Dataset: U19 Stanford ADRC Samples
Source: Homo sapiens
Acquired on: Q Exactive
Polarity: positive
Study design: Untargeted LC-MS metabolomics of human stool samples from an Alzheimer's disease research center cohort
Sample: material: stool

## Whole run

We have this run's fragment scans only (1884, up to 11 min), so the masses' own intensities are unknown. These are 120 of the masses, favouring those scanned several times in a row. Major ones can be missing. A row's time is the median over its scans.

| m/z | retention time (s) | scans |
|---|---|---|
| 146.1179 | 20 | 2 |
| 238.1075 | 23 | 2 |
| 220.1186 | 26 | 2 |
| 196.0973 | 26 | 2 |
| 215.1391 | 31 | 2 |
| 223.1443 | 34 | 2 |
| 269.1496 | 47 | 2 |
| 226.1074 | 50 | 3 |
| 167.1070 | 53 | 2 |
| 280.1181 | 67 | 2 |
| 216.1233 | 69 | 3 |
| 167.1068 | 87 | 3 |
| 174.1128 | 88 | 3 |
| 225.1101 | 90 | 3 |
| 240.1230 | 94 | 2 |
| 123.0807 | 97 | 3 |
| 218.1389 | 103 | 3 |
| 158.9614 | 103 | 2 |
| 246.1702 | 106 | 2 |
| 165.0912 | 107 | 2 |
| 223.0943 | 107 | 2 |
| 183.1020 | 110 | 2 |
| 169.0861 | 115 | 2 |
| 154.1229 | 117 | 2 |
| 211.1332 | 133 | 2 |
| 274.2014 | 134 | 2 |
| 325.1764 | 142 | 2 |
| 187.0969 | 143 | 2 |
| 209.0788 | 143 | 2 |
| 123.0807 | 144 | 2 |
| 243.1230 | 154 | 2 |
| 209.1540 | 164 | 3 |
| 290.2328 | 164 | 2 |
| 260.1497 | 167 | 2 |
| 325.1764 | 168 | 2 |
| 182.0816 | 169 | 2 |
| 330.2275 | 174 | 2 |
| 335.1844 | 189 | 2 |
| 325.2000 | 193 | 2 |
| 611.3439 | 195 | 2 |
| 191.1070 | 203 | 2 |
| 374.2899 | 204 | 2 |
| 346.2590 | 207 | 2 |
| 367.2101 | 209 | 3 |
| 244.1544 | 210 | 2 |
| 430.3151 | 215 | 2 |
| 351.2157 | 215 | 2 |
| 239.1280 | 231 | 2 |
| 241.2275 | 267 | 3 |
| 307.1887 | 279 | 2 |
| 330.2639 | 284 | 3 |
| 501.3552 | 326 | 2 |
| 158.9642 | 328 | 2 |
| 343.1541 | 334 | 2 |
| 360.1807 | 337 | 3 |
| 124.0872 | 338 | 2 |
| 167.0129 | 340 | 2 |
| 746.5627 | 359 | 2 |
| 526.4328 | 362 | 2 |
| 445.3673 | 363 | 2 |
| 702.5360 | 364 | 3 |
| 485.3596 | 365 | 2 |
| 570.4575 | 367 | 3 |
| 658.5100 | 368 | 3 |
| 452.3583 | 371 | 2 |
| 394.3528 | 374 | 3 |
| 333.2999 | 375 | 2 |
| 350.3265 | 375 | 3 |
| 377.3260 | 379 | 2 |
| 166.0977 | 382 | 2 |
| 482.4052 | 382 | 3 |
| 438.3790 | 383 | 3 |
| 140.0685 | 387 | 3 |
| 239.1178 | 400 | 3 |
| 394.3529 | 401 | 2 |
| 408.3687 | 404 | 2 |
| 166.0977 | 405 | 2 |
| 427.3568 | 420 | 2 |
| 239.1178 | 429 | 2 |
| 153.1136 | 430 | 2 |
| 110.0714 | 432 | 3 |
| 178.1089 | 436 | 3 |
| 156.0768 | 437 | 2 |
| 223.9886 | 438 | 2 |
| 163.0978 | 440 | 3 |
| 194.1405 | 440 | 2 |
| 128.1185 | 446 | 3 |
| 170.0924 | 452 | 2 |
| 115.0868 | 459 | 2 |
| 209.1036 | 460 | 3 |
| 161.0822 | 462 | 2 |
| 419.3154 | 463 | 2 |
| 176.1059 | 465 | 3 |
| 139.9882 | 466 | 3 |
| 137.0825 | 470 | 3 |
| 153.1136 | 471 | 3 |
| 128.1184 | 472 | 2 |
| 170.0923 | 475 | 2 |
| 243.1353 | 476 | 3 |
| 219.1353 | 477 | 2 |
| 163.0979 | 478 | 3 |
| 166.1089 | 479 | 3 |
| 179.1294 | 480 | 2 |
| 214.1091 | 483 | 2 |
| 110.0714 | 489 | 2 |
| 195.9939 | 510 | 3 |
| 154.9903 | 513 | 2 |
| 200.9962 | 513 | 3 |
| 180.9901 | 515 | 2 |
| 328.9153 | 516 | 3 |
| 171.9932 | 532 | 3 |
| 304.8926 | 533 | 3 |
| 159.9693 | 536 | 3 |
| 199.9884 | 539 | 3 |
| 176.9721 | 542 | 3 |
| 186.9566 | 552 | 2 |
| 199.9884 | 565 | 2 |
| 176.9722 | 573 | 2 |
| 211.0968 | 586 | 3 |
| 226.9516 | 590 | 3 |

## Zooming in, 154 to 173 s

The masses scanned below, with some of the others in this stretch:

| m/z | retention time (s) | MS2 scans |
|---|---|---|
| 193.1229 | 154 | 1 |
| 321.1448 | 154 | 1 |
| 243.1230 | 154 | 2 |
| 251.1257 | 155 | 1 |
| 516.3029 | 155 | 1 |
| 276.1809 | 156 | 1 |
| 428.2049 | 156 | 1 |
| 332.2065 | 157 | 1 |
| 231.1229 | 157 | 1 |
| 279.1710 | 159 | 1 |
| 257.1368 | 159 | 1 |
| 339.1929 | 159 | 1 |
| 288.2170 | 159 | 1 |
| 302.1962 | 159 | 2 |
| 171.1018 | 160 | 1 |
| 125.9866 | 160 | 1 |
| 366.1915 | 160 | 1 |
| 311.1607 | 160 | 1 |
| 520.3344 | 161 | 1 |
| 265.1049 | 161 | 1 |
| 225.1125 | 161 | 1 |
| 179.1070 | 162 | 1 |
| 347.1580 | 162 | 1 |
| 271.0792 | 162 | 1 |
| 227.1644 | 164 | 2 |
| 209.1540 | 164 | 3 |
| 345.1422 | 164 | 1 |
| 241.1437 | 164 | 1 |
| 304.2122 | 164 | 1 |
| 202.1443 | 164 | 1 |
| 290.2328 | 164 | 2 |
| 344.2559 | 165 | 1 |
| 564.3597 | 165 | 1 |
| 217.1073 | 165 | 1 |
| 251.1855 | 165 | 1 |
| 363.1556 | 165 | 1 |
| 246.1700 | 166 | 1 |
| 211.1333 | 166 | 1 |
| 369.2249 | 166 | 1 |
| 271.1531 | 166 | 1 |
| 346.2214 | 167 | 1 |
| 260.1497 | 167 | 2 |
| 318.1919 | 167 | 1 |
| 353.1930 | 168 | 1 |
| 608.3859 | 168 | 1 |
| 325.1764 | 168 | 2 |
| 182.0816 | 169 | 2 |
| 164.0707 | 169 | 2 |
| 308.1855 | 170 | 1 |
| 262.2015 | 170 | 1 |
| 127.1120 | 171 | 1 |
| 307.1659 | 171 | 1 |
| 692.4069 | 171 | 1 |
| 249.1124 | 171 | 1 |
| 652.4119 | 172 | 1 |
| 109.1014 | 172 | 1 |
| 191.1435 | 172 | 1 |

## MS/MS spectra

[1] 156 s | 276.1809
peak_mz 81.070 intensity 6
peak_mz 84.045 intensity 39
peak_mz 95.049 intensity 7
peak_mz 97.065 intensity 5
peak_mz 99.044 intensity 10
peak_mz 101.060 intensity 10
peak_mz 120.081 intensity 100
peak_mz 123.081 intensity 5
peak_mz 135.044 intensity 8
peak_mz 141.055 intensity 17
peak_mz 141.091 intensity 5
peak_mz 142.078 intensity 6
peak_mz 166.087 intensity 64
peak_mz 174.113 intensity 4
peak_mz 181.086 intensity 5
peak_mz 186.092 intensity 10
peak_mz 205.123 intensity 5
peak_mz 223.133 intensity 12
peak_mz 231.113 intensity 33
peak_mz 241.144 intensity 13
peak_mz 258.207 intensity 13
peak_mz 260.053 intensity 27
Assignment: Ion formula probably C13H26NO5+. This scan alone may not settle the call.
Peaks:
- 241.144 = C13H21O4+ (loss of H2O + NH3)
- 223.133 = C13H19O3+ (loss of 2 H2O + NH3)
- 205.123 = C13H17O2+
- 181.086 = C10H13O3+
- 174.113 = C8H16NO3+ (loss of C5H10O2)
- 141.091 = C8H13O2+ (loss of C5H13NO3)
- 141.055 = C7H9O3+
- 135.044 = C8H7O2+
- 123.081 = C8H11O+
- 101.060 = C5H9O2+ (loss of C8H17NO3)
- 99.044 = C5H7O2+ (loss of C8H19NO3)
- 97.065 = C6H9O+ (loss of C7H17NO4)
- 95.049 = C6H7O+
- 81.070 = C6H9+ (loss of C7H17NO5)

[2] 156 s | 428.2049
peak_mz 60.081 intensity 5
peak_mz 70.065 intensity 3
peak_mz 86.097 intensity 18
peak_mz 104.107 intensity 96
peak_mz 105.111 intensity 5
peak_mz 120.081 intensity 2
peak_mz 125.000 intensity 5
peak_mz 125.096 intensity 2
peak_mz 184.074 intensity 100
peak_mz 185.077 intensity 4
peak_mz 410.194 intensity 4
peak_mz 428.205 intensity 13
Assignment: Probably LPC 9:1;O2, C17H34NO9P, as [M+H]+.
Peaks:
- 428.205 = precursor
- 410.194 = C17H33NO8P+ (loss of H2O)
- 184.074 = C5H15NO4P+
- 125.000 = C2H6O4P+
- 104.107 = C5H14NO+
- 86.097 = C5H12N+
- 60.081 = C3H10N+

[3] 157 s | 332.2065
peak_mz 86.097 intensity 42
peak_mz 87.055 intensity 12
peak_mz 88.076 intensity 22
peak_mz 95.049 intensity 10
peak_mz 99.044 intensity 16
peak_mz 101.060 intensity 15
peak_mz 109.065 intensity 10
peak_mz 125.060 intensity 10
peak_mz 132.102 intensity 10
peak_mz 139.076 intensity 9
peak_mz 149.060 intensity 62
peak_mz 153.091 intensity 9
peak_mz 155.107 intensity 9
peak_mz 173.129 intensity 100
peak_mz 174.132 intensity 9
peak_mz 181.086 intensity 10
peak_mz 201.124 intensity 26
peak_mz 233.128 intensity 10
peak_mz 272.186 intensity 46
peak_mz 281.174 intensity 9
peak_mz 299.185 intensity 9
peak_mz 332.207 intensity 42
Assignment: Neutral losses: C2H4O2 to 272.186. Fragments with one fitting formula: 173.129 C8H17N2O2+, 155.107 C9H15O2+, 132.102 C6H14NO2+, 125.060 C7H9O2+, 109.065 C7H9O+, 101.060 C5H9O2+, 99.044 C5H7O2+, 95.049 C6H7O+, 88.076 C4H10NO+, 87.055 C3H7N2O+, 86.097 C5H12N+. Commonly read as 86.097 (leucine or isoleucine immonium), though other structures fit. Formula: undetermined. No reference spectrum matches.

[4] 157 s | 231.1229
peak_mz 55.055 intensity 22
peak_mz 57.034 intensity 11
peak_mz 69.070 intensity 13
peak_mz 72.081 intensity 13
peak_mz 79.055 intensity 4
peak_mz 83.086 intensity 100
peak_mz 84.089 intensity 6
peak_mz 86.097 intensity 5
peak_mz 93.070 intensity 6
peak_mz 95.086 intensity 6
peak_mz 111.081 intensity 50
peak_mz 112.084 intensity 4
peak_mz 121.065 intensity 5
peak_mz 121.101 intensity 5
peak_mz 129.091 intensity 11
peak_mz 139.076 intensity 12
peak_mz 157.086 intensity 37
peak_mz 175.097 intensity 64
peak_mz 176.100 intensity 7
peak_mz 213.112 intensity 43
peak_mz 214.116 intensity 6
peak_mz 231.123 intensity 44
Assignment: C11H19O5+; most likely C11H18O5 as [M+H]+. No structure assigned.
Peaks:
- 231.123 = precursor
- 213.112 = C11H17O4+ (loss of H2O)
- 175.097 = C8H15O4+ (loss of C3H4O)
- 157.086 = C8H13O3+ (loss of C3H6O2)
- 139.076 = C8H11O2+ (loss of C3H8O3)
- 129.091 = C7H13O2+ (loss of C4H6O3)
- 121.101 = C9H13+ (loss of C2H6O5)
- 121.065 = C8H9O+
- 111.081 = C7H11O+ (loss of C4H8O4)
- 95.086 = C7H11+ (loss of C4H8O5)
- 93.070 = C7H9+ (loss of C4H10O5)
- 83.086 = C6H11+ (loss of C5H8O5)
- 79.055 = C6H7+ (loss of C5H12O5)
- 69.070 = C5H9+ (loss of C6H10O5)
- 57.034 = C3H5O+ (loss of C8H14O4)
- 55.055 = C4H7+ (loss of C7H12O5)
Possible structures for C11H18O5 [M+H]+ (probability):
- 8-(oxiran-2-ylmethoxy)-8-oxooctanoic acid, O=C(O)CCCCCCC(=O)OCC1CO1, p=28%
- none of these, p=72%

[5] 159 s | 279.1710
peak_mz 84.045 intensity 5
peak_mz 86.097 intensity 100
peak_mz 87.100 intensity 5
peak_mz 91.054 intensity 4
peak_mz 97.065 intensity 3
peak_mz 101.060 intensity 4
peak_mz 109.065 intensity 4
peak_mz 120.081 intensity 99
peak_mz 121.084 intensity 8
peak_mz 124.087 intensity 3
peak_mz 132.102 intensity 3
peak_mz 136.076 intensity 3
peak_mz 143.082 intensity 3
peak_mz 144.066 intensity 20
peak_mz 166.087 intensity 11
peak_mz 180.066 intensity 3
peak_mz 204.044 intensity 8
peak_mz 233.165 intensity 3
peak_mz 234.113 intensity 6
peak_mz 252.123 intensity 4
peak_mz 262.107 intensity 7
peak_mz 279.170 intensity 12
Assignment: [M+H]+ of C15H22N2O3; a weak lead is H-Leu-Phe-OH, CC(C)CC(N)C(=O)NC(Cc1ccccc1)C(=O)O or something close to it. Class: Carboxylic acids and derivatives.
Peaks:
- 279.170 = precursor
- 234.113 = C13H16NO3+ (loss of C2H7N)
- 166.087 = C9H12NO2+ (loss of C6H11NO)
- 144.066 = C6H10NO3+ (loss of C9H13N)
- 120.081 = C8H10N+ (loss of C7H13NO3)
- 109.065 = C7H9O+ (loss of C8H14N2O2)
- 101.060 = C5H9O2+ (loss of C10H14N2O)
- 91.054 = C7H7+ (loss of C8H16N2O3)
- 86.097 = C5H12N+ (loss of C10H11NO3)
- 84.045 = C4H6NO+ (loss of C11H17NO2)
Possible structures for C15H22N2O3 [M+H]+ (probability):
- H-Leu-Phe-OH, CC(C)CC(N)C(=O)NC(Cc1ccccc1)C(=O)O, p=9%
- H-Phe-Leu-OH, CC(C)CC(NC(=O)C(N)Cc1ccccc1)C(=O)O, p=6%
- H-Ile-Phe, CCC(C)C(N)C(=O)NC(Cc1ccccc1)C(=O)O, p=5%
- none of these, p=80%

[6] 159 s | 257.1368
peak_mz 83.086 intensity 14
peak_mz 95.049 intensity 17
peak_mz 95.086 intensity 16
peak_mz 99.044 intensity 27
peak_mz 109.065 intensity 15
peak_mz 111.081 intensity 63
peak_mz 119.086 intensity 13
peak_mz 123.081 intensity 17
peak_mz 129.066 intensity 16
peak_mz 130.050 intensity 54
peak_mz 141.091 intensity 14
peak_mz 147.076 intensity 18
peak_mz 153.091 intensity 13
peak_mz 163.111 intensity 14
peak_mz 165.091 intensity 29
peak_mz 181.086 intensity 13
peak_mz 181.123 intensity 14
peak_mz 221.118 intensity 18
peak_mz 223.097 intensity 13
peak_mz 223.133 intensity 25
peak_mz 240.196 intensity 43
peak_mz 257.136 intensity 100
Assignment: Fragments with one fitting formula: 141.091 C8H13O2+, 123.081 C8H11O+, 119.086 C9H11+, 111.081 C7H11O+, 109.065 C7H9O+, 99.044 C5H7O2+, 95.086 C7H11+, 95.049 C6H7O+, 83.086 C6H11+. Formula: undetermined. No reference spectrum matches.

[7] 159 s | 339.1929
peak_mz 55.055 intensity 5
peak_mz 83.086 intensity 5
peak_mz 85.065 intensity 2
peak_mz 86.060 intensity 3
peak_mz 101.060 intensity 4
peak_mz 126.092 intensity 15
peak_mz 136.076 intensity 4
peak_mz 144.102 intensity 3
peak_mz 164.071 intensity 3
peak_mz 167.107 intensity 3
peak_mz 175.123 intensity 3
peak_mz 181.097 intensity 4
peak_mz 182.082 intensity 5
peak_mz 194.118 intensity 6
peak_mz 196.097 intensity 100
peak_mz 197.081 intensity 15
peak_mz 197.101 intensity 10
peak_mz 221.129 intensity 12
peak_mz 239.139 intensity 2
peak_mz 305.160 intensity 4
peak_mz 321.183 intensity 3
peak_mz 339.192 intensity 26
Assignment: Ion formula probably C17H27N2O5+. This scan alone may not settle the call.
Peaks:
- 339.192 = precursor
- 221.129 = C12H17N2O2+ (loss of C5H10O3)
- 197.081 = C10H13O4+ (loss of C7H14N2O)
- 196.097 = C10H14NO3+ (loss of C7H13NO2)
- 194.118 = C11H16NO2+ (loss of C6H11NO3)
- 182.082 = C9H12NO3+ (loss of C8H15NO2)
- 136.076 = C8H10NO+
- 126.092 = C7H12NO+
- 83.086 = C6H11+
- 55.055 = C4H7+

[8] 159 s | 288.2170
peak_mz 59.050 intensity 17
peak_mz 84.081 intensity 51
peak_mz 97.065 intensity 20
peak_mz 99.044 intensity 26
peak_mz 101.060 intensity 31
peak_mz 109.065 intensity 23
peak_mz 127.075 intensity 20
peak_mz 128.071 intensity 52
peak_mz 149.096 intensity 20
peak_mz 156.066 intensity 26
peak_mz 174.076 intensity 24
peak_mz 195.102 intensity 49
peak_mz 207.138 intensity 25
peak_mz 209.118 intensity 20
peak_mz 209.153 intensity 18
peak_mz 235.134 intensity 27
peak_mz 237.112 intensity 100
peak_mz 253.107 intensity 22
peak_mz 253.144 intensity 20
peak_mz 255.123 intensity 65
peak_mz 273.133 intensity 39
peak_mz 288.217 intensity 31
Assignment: Ion formula probably C15H30NO4+. This scan alone may not settle the call.
Peaks:
- 288.217 = precursor
- 209.153 = C13H21O2+
- 207.138 = C13H19O2+
- 174.076 = C7H12NO4+ (loss of C8H18)
- 156.066 = C7H10NO3+
- 149.096 = C10H13O+
- 127.075 = C7H11O2+ (loss of C8H19NO2)
- 109.065 = C7H9O+
- 101.060 = C5H9O2+ (loss of C10H21NO2)
- 99.044 = C5H7O2+ (loss of C10H23NO2)
- 97.065 = C6H9O+ (loss of C9H21NO3)
- 59.050 = C3H7O+

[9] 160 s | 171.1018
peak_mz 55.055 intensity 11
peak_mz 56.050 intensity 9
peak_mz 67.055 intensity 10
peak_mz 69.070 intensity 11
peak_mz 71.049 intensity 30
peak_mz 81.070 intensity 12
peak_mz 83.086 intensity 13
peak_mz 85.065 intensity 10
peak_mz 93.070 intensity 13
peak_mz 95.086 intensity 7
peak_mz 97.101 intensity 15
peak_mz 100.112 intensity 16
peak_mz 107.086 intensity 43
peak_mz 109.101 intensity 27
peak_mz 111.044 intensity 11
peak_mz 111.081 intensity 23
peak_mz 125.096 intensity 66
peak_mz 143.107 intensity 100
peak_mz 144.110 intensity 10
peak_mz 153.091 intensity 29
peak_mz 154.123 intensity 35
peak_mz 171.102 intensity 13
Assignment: C9H15O3+; most likely C9H14O3 as [M+H]+. No structure assigned.
Peaks:
- 171.102 = precursor
- 153.091 = C9H13O2+ (loss of H2O)
- 143.107 = C8H15O2+ (loss of CO)
- 125.096 = C8H13O+ (loss of CH2O2)
- 111.081 = C7H11O+ (loss of C2H4O2)
- 111.044 = C6H7O2+ (loss of C3H8O)
- 109.101 = C8H13+ (loss of CH2O3)
- 107.086 = C8H11+ (loss of CH2O2 + H2O)
- 97.101 = C7H13+ (loss of C2H2O3)
- 95.086 = C7H11+ (loss of C2H4O3)
- 93.070 = C7H9+ (loss of C2H6O3)
- 85.065 = C5H9O+ (loss of C4H6O2)
- 83.086 = C6H11+ (loss of C3H4O3)
- 81.070 = C6H9+ (loss of C3H6O3)
- 71.049 = C4H7O+ (loss of C5H8O2)
- 69.070 = C5H9+ (loss of C4H6O3)
- 67.055 = C5H7+ (loss of C4H8O3)
- 55.055 = C4H7+ (loss of C5H8O3)
Possible structures for C9H14O3 [M+H]+ (probability):
- 3-butyl-5-hydroxy-5-methylfuran-2-one, CCCCC1=CC(C)(O)OC1=O, p=12%
- 4-butyl-3-hydroxy-2-methyl-2H-furan-5-one, CCCCC1=C(O)C(C)OC1=O, p=4%
- 5-pentanoyloxolan-2-one, CCCCC(=O)C1CCC(=O)O1, p=4%
- none of these, p=80%

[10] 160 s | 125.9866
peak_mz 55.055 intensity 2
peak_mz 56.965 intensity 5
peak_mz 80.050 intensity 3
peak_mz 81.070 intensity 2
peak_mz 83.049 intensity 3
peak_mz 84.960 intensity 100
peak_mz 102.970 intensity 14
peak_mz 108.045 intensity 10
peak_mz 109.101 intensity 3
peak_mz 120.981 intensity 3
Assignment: Likely calcium adduct ion: CaC3H4NO2+.

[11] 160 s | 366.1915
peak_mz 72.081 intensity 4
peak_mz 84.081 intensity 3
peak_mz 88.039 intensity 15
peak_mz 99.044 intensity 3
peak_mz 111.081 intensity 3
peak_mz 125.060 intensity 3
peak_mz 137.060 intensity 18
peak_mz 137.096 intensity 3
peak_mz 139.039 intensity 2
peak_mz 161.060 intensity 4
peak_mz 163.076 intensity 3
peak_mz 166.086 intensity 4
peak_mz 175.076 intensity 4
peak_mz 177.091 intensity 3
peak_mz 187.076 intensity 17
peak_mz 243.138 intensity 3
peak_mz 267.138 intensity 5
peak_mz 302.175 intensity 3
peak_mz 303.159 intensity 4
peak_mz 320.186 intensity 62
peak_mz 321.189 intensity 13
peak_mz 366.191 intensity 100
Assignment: C19H28NO6+; most likely C19H27NO6 as [M+H]+. No structure assigned.
Peaks:
- 366.191 = precursor
- 320.186 = C18H26NO4+ (loss of CH2O2)
- 303.159 = C18H23O4+ (loss of CH5NO2)
- 302.175 = C18H24NO3+ (loss of CH2O2 + H2O)
- 267.138 = C18H19O2+
- 243.138 = C16H19O2+ (loss of C3H9NO4)
- 187.076 = C12H11O2+ (loss of C7H17NO4)
- 177.091 = C11H13O2+ (loss of C8H15NO4)
- 175.076 = C11H11O2+ (loss of C8H17NO4)
- 166.086 = C9H12NO2+
- 163.076 = C10H11O2+
- 161.060 = C10H9O2+
- 137.096 = C9H13O+
- 137.060 = C8H9O2+
- 125.060 = C7H9O2+
- 111.081 = C7H11O+
- 99.044 = C5H7O2+
- 88.039 = C3H6NO2+
- 84.081 = C5H10N+
- 72.081 = C4H10N+

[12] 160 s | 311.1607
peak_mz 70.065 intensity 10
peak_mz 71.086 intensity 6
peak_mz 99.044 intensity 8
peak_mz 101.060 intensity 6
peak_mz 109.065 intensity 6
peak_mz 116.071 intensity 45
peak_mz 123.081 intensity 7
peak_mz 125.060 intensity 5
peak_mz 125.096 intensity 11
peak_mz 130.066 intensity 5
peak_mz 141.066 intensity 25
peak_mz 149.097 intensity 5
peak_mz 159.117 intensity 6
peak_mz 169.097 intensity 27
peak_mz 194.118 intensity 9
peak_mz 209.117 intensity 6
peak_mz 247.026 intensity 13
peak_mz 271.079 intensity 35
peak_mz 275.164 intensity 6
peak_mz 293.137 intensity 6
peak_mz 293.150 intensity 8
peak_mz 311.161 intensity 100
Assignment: Ion formula probably C15H23N2O5+. This spectrum alone may not be enough to confirm it.
Peaks:
- 311.161 = precursor
- 293.150 = C15H21N2O4+ (loss of H2O)
- 209.117 = C12H17O3+ (loss of C3H6N2O2)
- 194.118 = C11H16NO2+ (loss of C4H7NO3)
- 169.097 = C8H13N2O2+ (loss of C7H10O3)
- 159.117 = C12H15+ (loss of C3H8N2O5)
- 149.097 = C10H13O+ (loss of C5H10N2O4)
- 141.066 = C6H9N2O2+ (loss of C9H14O3)
- 130.066 = C9H8N+ (loss of C6H15NO5)
- 125.096 = C8H13O+ (loss of C7H10N2O4)
- 125.060 = C7H9O2+ (loss of C8H14N2O3)
- 123.081 = C8H11O+ (loss of C7H12N2O4)
- 116.071 = C5H10NO2+ (loss of C10H13NO3)
- 109.065 = C7H9O+
- 101.060 = C5H9O2+
- 99.044 = C5H7O2+
- 71.086 = C5H11+
- 70.065 = C4H8N+

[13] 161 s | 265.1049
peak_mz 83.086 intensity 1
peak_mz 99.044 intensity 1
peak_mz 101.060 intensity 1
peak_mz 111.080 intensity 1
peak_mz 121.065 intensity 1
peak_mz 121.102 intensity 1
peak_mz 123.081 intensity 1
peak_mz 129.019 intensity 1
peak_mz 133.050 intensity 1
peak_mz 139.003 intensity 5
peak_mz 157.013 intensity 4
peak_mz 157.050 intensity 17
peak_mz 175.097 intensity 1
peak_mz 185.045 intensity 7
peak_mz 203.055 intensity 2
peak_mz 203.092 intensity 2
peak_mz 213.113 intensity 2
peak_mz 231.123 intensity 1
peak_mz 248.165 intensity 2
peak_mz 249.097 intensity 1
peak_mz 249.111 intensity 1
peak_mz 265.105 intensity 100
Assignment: C12H18NaO5+; most likely C12H18O5 as [M+Na]+. No structure assigned. This scan alone may not settle the call.
Peaks:
- 265.105 = precursor
- 213.113 = C11H17O4+ (loss of CHNaO)
- 203.092 = C9H15O5+ (loss of C3H3Na)
- 185.045 = C8H9O5+ (loss of C4H9Na)
- 175.097 = C8H15O4+ (loss of C4H3NaO)
- 157.050 = C7H9O4+ (loss of C5H9NaO)
- 157.013 = C6H5O5+ (loss of C6H13Na)
- 133.050 = C5H9O4+ (loss of C7H9NaO)
- 129.019 = C5H5O4+ (loss of C7H13NaO)
- 121.102 = C9H13+ (loss of C3H5NaO5)
- 121.065 = C8H9O+ (loss of C4H9NaO4)
- 111.080 = C7H11O+ (loss of C5H7NaO4)
- 101.060 = C5H9O2+ (loss of C7H9NaO3)
- 99.044 = C5H7O2+ (loss of C7H11NaO3)
- 83.086 = C6H11+ (loss of C6H7NaO5)

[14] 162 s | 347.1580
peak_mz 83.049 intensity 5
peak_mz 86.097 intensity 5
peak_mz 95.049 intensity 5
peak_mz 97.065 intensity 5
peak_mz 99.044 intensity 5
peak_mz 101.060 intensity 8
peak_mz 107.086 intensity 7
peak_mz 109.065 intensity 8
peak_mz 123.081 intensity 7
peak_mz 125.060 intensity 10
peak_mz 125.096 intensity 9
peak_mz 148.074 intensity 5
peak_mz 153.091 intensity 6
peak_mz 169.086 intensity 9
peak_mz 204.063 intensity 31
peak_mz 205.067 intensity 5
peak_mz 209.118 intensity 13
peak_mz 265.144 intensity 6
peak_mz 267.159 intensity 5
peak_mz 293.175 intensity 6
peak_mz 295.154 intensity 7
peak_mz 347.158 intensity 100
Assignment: Fragments with one fitting formula: 153.091 C9H13O2+, 125.096 C8H13O+, 125.060 C7H9O2+, 123.081 C8H11O+, 109.065 C7H9O+, 107.086 C8H11+, 101.060 C5H9O2+, 99.044 C5H7O2+, 97.065 C6H9O+, 95.049 C6H7O+, 86.097 C5H12N+, 83.049 C5H7O+. Commonly read as 86.097 (leucine or isoleucine immonium), though other structures fit. Candidate ion formulas, none certain: C16H24N2NaO5+ 0.10. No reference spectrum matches.

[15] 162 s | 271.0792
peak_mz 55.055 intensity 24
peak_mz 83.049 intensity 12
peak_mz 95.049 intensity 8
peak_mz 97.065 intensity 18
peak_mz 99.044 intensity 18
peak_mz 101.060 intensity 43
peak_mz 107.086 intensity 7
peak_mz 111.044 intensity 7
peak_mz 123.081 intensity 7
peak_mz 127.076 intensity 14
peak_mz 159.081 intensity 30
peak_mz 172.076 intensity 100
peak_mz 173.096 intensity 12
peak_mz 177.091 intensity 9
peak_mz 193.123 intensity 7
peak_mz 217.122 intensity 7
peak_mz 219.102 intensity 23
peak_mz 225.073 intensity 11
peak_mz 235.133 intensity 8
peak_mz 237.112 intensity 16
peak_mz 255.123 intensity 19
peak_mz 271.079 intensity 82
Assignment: Ion formula C10H16NaO7+; adduct and structure open. This scan alone may not settle the call.

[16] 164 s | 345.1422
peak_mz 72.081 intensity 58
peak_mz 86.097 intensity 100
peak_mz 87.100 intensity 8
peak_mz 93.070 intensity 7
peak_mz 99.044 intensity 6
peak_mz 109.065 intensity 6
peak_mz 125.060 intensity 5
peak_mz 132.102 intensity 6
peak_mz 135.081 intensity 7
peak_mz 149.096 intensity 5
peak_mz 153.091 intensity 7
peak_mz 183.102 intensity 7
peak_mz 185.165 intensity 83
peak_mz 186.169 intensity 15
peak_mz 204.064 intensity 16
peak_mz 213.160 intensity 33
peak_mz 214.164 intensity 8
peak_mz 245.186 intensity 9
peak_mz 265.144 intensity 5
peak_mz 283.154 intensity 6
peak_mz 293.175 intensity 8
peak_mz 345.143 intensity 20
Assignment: Ion formula probably C16H22N2NaO5+. Another ion of the same compound would help confirm this.
Peaks:
- 345.143 = precursor
- 265.144 = C15H21O4+ (loss of CHN2NaO)
- 204.064 = C9H11NNaO3+ (loss of C7H11NO2)
- 183.102 = C10H15O3+ (loss of C6H7N2NaO2)
- 153.091 = C9H13O2+ (loss of C7H9N2NaO3)
- 149.096 = C10H13O+ (loss of C6H9N2NaO4)
- 135.081 = C9H11O+
- 132.102 = C6H14NO2+
- 125.060 = C7H9O2+
- 109.065 = C7H9O+
- 99.044 = C5H7O2+
- 93.070 = C7H9+
- 86.097 = C5H12N+
- 72.081 = C4H10N+

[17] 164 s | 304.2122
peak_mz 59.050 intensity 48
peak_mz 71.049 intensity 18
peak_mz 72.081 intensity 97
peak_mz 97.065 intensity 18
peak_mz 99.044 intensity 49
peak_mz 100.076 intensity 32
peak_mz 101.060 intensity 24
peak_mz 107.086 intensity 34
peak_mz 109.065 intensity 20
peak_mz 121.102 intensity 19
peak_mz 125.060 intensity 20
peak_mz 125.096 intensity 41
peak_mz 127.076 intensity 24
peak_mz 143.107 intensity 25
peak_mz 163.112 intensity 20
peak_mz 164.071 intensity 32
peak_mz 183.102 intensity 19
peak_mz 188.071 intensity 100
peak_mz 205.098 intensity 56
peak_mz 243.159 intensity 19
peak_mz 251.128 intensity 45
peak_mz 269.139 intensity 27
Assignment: C15H30NO5+; most likely C15H29NO5 as [M+H]+. No structure assigned. This scan alone may not settle the call.
Peaks:
- 243.159 = C13H23O4+ (loss of C2H7NO)
- 164.071 = C9H10NO2+
- 163.112 = C11H15O+
- 143.107 = C8H15O2+ (loss of C7H15NO3)
- 127.076 = C7H11O2+ (loss of C8H19NO3)
- 125.096 = C8H13O+ (loss of C7H17NO4)
- 125.060 = C7H9O2+
- 121.102 = C9H13+
- 109.065 = C7H9O+
- 107.086 = C8H11+
- 101.060 = C5H9O2+
- 100.076 = C5H10NO+
- 99.044 = C5H7O2+
- 97.065 = C6H9O+
- 72.081 = C4H10N+
- 71.049 = C4H7O+
- 59.050 = C3H7O+

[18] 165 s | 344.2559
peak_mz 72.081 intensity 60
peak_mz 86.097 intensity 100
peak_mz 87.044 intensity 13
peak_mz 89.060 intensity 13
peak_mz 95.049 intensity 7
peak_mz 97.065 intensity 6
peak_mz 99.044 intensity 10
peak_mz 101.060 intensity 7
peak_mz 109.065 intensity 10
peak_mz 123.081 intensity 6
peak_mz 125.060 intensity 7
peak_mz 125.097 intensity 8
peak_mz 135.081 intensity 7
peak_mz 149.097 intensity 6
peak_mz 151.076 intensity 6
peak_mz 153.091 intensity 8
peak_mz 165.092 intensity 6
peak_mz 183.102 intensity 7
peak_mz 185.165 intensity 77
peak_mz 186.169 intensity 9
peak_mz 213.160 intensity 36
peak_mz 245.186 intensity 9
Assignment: C17H34N3O4+; most likely C17H33N3O4 as [M+H]+. No structure assigned.
Peaks:
- 245.186 = C12H25N2O3+ (loss of C5H9NO)
- 213.160 = C11H21N2O2+ (loss of C6H13NO2)
- 185.165 = C10H21N2O+ (loss of C7H13NO3)
- 183.102 = C10H15O3+ (loss of C7H19N3O)
- 165.092 = C10H13O2+
- 153.091 = C9H13O2+ (loss of C8H21N3O2)
- 151.076 = C9H11O2+
- 149.097 = C10H13O+
- 135.081 = C9H11O+
- 125.097 = C8H13O+
- 125.060 = C7H9O2+
- 123.081 = C8H11O+
- 109.065 = C7H9O+
- 101.060 = C5H9O2+
- 99.044 = C5H7O2+
- 97.065 = C6H9O+
- 95.049 = C6H7O+
- 87.044 = C4H7O2+
- 86.097 = C5H12N+
- 72.081 = C4H10N+
Possible structures for C17H33N3O4 [M+H]+ (probability):
- Val-Ile-Ile, CCC(C)C(NC(=O)C(NC(=O)C(N)C(C)C)C(C)CC)C(=O)O, p=6%
- Val-Ile-Leu, CCC(C)C(NC(=O)C(N)C(C)C)C(=O)NC(CC(C)C)C(=O)O, p=4%
- Val-Leu-Ile, CCC(C)C(NC(=O)C(CC(C)C)NC(=O)C(N)C(C)C)C(=O)O, p=3%
- none of these, p=87%

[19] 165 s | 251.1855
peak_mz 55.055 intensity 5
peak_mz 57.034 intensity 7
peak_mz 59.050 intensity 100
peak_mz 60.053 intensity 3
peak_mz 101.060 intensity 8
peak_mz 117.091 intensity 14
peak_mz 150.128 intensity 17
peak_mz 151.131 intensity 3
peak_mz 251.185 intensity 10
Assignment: Tentatively Tetrapropylene glycol, CC(O)COC(C)COC(C)COC(C)CO (C12H26O5, [M+H]+). Class: Organooxygen compounds.
Peaks:
- 251.185 = precursor
- 117.091 = C6H13O2+ (loss of C6H14O3)
- 101.060 = C5H9O2+
- 59.050 = C3H7O+ (loss of C9H20O4)
- 57.034 = C3H5O+
- 55.055 = C4H7+
Possible structures for C12H26O5 [M+H]+ (probability):
- Tetrapropylene glycol, CC(O)COC(C)COC(C)COC(C)CO, p=51%
- CC(O)COCC(C)OC(C)COCC(C)O, p=7%
- 1-[2-[2-(2-hydroxypropoxy)propoxy]propoxy]propan-2-ol, CC(O)COCC(C)OCC(C)OCC(C)O, p=6%
- 3-[3-[3-(3-hydroxypropoxy)propoxy]propoxy]propan-1-ol, OCCCOCCCOCCCOCCCO, p=4%
- none of these, p=32%

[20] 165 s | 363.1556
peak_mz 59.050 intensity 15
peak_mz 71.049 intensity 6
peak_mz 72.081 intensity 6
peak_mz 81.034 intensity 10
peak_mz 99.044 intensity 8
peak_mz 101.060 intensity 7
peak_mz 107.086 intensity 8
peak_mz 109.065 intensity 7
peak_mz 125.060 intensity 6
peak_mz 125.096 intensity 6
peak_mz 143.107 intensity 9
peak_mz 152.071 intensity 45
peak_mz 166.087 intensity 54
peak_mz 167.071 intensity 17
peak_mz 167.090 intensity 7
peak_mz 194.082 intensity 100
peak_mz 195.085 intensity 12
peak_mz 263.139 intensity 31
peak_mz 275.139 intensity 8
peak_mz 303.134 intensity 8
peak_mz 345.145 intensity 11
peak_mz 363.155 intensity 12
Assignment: C18H23N2O6+; most likely C18H22N2O6 as [M+H]+. No structure assigned. This scan alone may not settle the call.
Peaks:
- 363.155 = precursor
- 345.145 = C18H21N2O5+ (loss of H2O)
- 303.134 = C16H19N2O4+ (loss of C2H4O2)
- 275.139 = C15H19N2O3+ (loss of C3H4O3)
- 263.139 = C14H19N2O3+ (loss of C4H4O3)
- 194.082 = C10H12NO3+ (loss of C8H11NO3)
- 167.071 = C9H11O3+ (loss of C9H12N2O3)
- 166.087 = C9H12NO2+ (loss of C9H11NO4)
- 152.071 = C8H10NO2+
- 143.107 = C8H15O2+
- 125.096 = C8H13O+
- 125.060 = C7H9O2+
- 109.065 = C7H9O+
- 107.086 = C8H11+
- 101.060 = C5H9O2+
- 99.044 = C5H7O2+
- 81.034 = C5H5O+
- 72.081 = C4H10N+
- 71.049 = C4H7O+
- 59.050 = C3H7O+

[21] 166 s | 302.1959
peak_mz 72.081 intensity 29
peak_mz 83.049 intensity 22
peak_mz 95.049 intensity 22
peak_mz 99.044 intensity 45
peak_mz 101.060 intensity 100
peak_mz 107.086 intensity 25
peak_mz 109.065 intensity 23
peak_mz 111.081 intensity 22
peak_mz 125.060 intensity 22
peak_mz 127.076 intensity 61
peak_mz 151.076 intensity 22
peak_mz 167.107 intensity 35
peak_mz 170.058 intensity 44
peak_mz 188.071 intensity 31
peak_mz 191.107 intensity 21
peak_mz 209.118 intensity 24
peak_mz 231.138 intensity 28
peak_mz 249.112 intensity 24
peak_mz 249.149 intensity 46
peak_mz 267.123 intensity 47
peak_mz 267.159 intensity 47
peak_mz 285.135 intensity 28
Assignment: Ion formula probably C15H28NO5+.
Peaks:
- 267.159 = C15H23O4+ (loss of H2O + NH3)
- 249.149 = C15H21O3+ (loss of 2 H2O + NH3)
- 231.138 = C15H19O2+
- 209.118 = C12H17O3+
- 191.107 = C12H15O2+
- 170.058 = C8H10O4+•
- 167.107 = C10H15O2+ (loss of C5H13NO3)
- 151.076 = C9H11O2+
- 127.076 = C7H11O2+ (loss of C8H17NO3)
- 125.060 = C7H9O2+ (loss of C8H19NO3)
- 111.081 = C7H11O+ (loss of C8H17NO4)
- 109.065 = C7H9O+ (loss of C8H19NO4)
- 107.086 = C8H11+ (loss of C7H17NO5)
- 101.060 = C5H9O2+
- 99.044 = C5H7O2+
- 95.049 = C6H7O+
- 83.049 = C5H7O+

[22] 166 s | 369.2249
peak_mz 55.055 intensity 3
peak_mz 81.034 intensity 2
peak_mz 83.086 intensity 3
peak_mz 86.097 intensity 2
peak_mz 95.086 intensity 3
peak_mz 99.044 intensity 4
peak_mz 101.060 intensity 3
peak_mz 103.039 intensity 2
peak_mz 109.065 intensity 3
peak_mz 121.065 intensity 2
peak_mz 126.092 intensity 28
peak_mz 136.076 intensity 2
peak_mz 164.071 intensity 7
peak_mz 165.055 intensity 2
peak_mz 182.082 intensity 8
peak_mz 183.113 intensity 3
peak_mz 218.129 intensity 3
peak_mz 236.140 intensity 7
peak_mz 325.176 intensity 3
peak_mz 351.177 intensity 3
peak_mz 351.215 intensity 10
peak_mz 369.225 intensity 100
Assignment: Ion formula probably C18H34NaO6+. This scan alone may not settle the call.

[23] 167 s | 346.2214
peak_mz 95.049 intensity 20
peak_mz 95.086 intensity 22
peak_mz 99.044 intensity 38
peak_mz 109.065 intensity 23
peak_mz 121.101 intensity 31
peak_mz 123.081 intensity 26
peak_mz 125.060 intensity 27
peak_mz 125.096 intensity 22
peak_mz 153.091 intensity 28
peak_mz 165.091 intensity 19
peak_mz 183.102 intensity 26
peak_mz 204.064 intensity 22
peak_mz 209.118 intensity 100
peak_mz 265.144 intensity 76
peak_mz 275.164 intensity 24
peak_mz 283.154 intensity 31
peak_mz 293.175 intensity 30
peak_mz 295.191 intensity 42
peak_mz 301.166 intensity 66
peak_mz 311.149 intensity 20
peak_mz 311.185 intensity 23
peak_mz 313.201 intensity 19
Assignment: C17H32NO6+; most likely C17H28O6 as [M+NH4]+. No structure assigned.
Peaks:
- 311.185 = C17H27O5+ (loss of H2O + NH3)
- 301.166 = C15H25O6+ (loss of C2H7N)
- 293.175 = C17H25O4+ (loss of 2 H2O + NH3)
- 283.154 = C15H23O5+
- 275.164 = C17H23O3+
- 265.144 = C15H21O4+
- 183.102 = C10H15O3+ (loss of C7H17NO3)
- 165.091 = C10H13O2+
- 153.091 = C9H13O2+ (loss of C8H19NO4)
- 125.096 = C8H13O+
- 125.060 = C7H9O2+
- 123.081 = C8H11O+
- 121.101 = C9H13+
- 109.065 = C7H9O+
- 99.044 = C5H7O2+
- 95.086 = C7H11+
- 95.049 = C6H7O+

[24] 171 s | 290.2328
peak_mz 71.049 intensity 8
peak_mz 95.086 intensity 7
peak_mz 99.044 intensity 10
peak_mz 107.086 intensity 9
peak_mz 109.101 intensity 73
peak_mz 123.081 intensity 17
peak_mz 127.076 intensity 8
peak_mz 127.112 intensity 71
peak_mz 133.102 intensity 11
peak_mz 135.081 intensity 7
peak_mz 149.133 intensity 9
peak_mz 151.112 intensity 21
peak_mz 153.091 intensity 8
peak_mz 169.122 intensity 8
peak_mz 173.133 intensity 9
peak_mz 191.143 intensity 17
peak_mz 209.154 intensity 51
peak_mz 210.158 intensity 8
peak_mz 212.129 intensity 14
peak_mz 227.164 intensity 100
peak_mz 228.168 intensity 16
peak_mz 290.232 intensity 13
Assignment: C15H32NO4+; most likely C15H28O4 as [M+NH4]+. No structure assigned.
Peaks:
- 290.232 = precursor
- 227.164 = C13H23O3+
- 209.154 = C13H21O2+
- 191.143 = C13H19O+
- 173.133 = C13H17+
- 153.091 = C9H13O2+
- 151.112 = C10H15O+
- 149.133 = C11H17+
- 135.081 = C9H11O+
- 133.102 = C10H13+
- 127.112 = C8H15O+ (loss of C7H17NO3)
- 127.076 = C7H11O2+
- 123.081 = C8H11O+
- 109.101 = C8H13+
- 107.086 = C8H11+
- 99.044 = C5H7O2+
- 95.086 = C7H11+
- 71.049 = C4H7O+

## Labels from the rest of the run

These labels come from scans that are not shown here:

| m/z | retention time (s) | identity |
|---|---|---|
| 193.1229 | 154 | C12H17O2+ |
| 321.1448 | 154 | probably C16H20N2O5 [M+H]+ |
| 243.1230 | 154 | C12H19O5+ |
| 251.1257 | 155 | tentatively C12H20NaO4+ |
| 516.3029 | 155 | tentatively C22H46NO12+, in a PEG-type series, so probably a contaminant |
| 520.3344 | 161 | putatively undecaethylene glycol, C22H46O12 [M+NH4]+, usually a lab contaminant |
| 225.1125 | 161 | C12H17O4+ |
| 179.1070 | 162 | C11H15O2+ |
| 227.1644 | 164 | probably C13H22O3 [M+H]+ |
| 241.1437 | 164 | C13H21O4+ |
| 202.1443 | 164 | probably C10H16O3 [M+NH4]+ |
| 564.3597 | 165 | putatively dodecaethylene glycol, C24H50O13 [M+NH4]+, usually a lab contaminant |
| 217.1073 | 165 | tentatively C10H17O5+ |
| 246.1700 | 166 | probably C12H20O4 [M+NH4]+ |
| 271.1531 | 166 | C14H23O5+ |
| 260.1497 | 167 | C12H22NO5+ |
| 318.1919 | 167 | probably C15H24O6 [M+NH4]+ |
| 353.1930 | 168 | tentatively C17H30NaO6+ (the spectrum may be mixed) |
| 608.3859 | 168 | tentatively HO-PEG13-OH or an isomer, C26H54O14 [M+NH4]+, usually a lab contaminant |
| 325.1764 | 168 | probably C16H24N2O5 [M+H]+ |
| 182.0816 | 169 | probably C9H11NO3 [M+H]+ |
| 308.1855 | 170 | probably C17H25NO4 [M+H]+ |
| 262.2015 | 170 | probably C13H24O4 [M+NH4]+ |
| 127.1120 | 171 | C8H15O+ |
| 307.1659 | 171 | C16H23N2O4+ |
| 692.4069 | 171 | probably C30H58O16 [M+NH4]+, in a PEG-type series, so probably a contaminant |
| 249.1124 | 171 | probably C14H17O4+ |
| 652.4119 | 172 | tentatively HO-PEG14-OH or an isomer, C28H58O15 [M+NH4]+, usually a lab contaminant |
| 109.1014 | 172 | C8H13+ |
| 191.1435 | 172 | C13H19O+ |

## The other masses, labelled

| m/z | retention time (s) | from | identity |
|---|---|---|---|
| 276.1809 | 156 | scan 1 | tentatively C13H26NO5+ |
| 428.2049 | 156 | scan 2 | likely LPC 9:1;O2, C17H34NO9P [M+H]+ |
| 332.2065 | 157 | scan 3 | unknown |
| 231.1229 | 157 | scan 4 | probably C11H18O5 [M+H]+ |
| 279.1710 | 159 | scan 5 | tentatively H-Leu-Phe-OH or an isomer, C15H22N2O3 [M+H]+ |
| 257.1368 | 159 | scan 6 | unknown |
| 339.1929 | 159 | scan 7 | tentatively C17H27N2O5+ |
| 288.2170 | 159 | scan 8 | tentatively C15H30NO4+ |
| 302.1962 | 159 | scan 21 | tentatively C15H28NO5+ |
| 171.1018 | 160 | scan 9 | probably C9H14O3 [M+H]+ |
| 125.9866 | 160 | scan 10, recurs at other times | probably a calcium adduct ion (perhaps background, or a peak's tail) |
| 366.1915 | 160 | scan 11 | probably C19H27NO6 [M+H]+ |
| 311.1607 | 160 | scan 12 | tentatively C15H23N2O5+ |
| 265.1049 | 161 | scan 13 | probably C12H18O5 [M+Na]+ |
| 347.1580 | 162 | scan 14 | unknown |
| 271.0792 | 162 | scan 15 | probably C10H16NaO7+ |
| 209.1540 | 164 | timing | probably [M+H-H2O]+ of the molecule that gives 227.1644 (C13H22O3) |
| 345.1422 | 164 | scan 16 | tentatively C16H22N2NaO5+ |
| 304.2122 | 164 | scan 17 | probably C15H29NO5 [M+H]+ |
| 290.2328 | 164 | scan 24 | probably C15H28O4 [M+NH4]+ |
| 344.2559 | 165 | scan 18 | probably C17H33N3O4 [M+H]+ |
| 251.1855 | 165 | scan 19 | tentatively Tetrapropylene glycol, C12H26O5 [M+H]+, usually a lab contaminant |
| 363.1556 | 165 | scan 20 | probably C18H22N2O6 [M+H]+ |
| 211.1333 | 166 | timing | probably [M+H-H2O]+ of the molecule that gives 246.1700 (C12H20O4) |
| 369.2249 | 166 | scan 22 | tentatively C18H34NaO6+ |
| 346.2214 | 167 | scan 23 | probably C17H28O6 [M+NH4]+ |
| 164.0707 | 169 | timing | probably [M+H-H2O]+ of the molecule that gives 182.0816 (C9H11NO3) |

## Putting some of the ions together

- At 164 s, 2 masses probably come from one molecule, C13H22O3: 227.1644 [M+H]+ and 209.1540 [M+H-H2O]+.
- At 166 s, 2 masses probably come from one molecule, C12H20O4: 246.1700 [M+NH4]+ and 211.1333 [M+H-H2O]+.
- At 169 s, 2 masses probably come from one molecule, C9H11NO3: 182.0816 [M+H]+ and 164.0707 [M+H-H2O]+.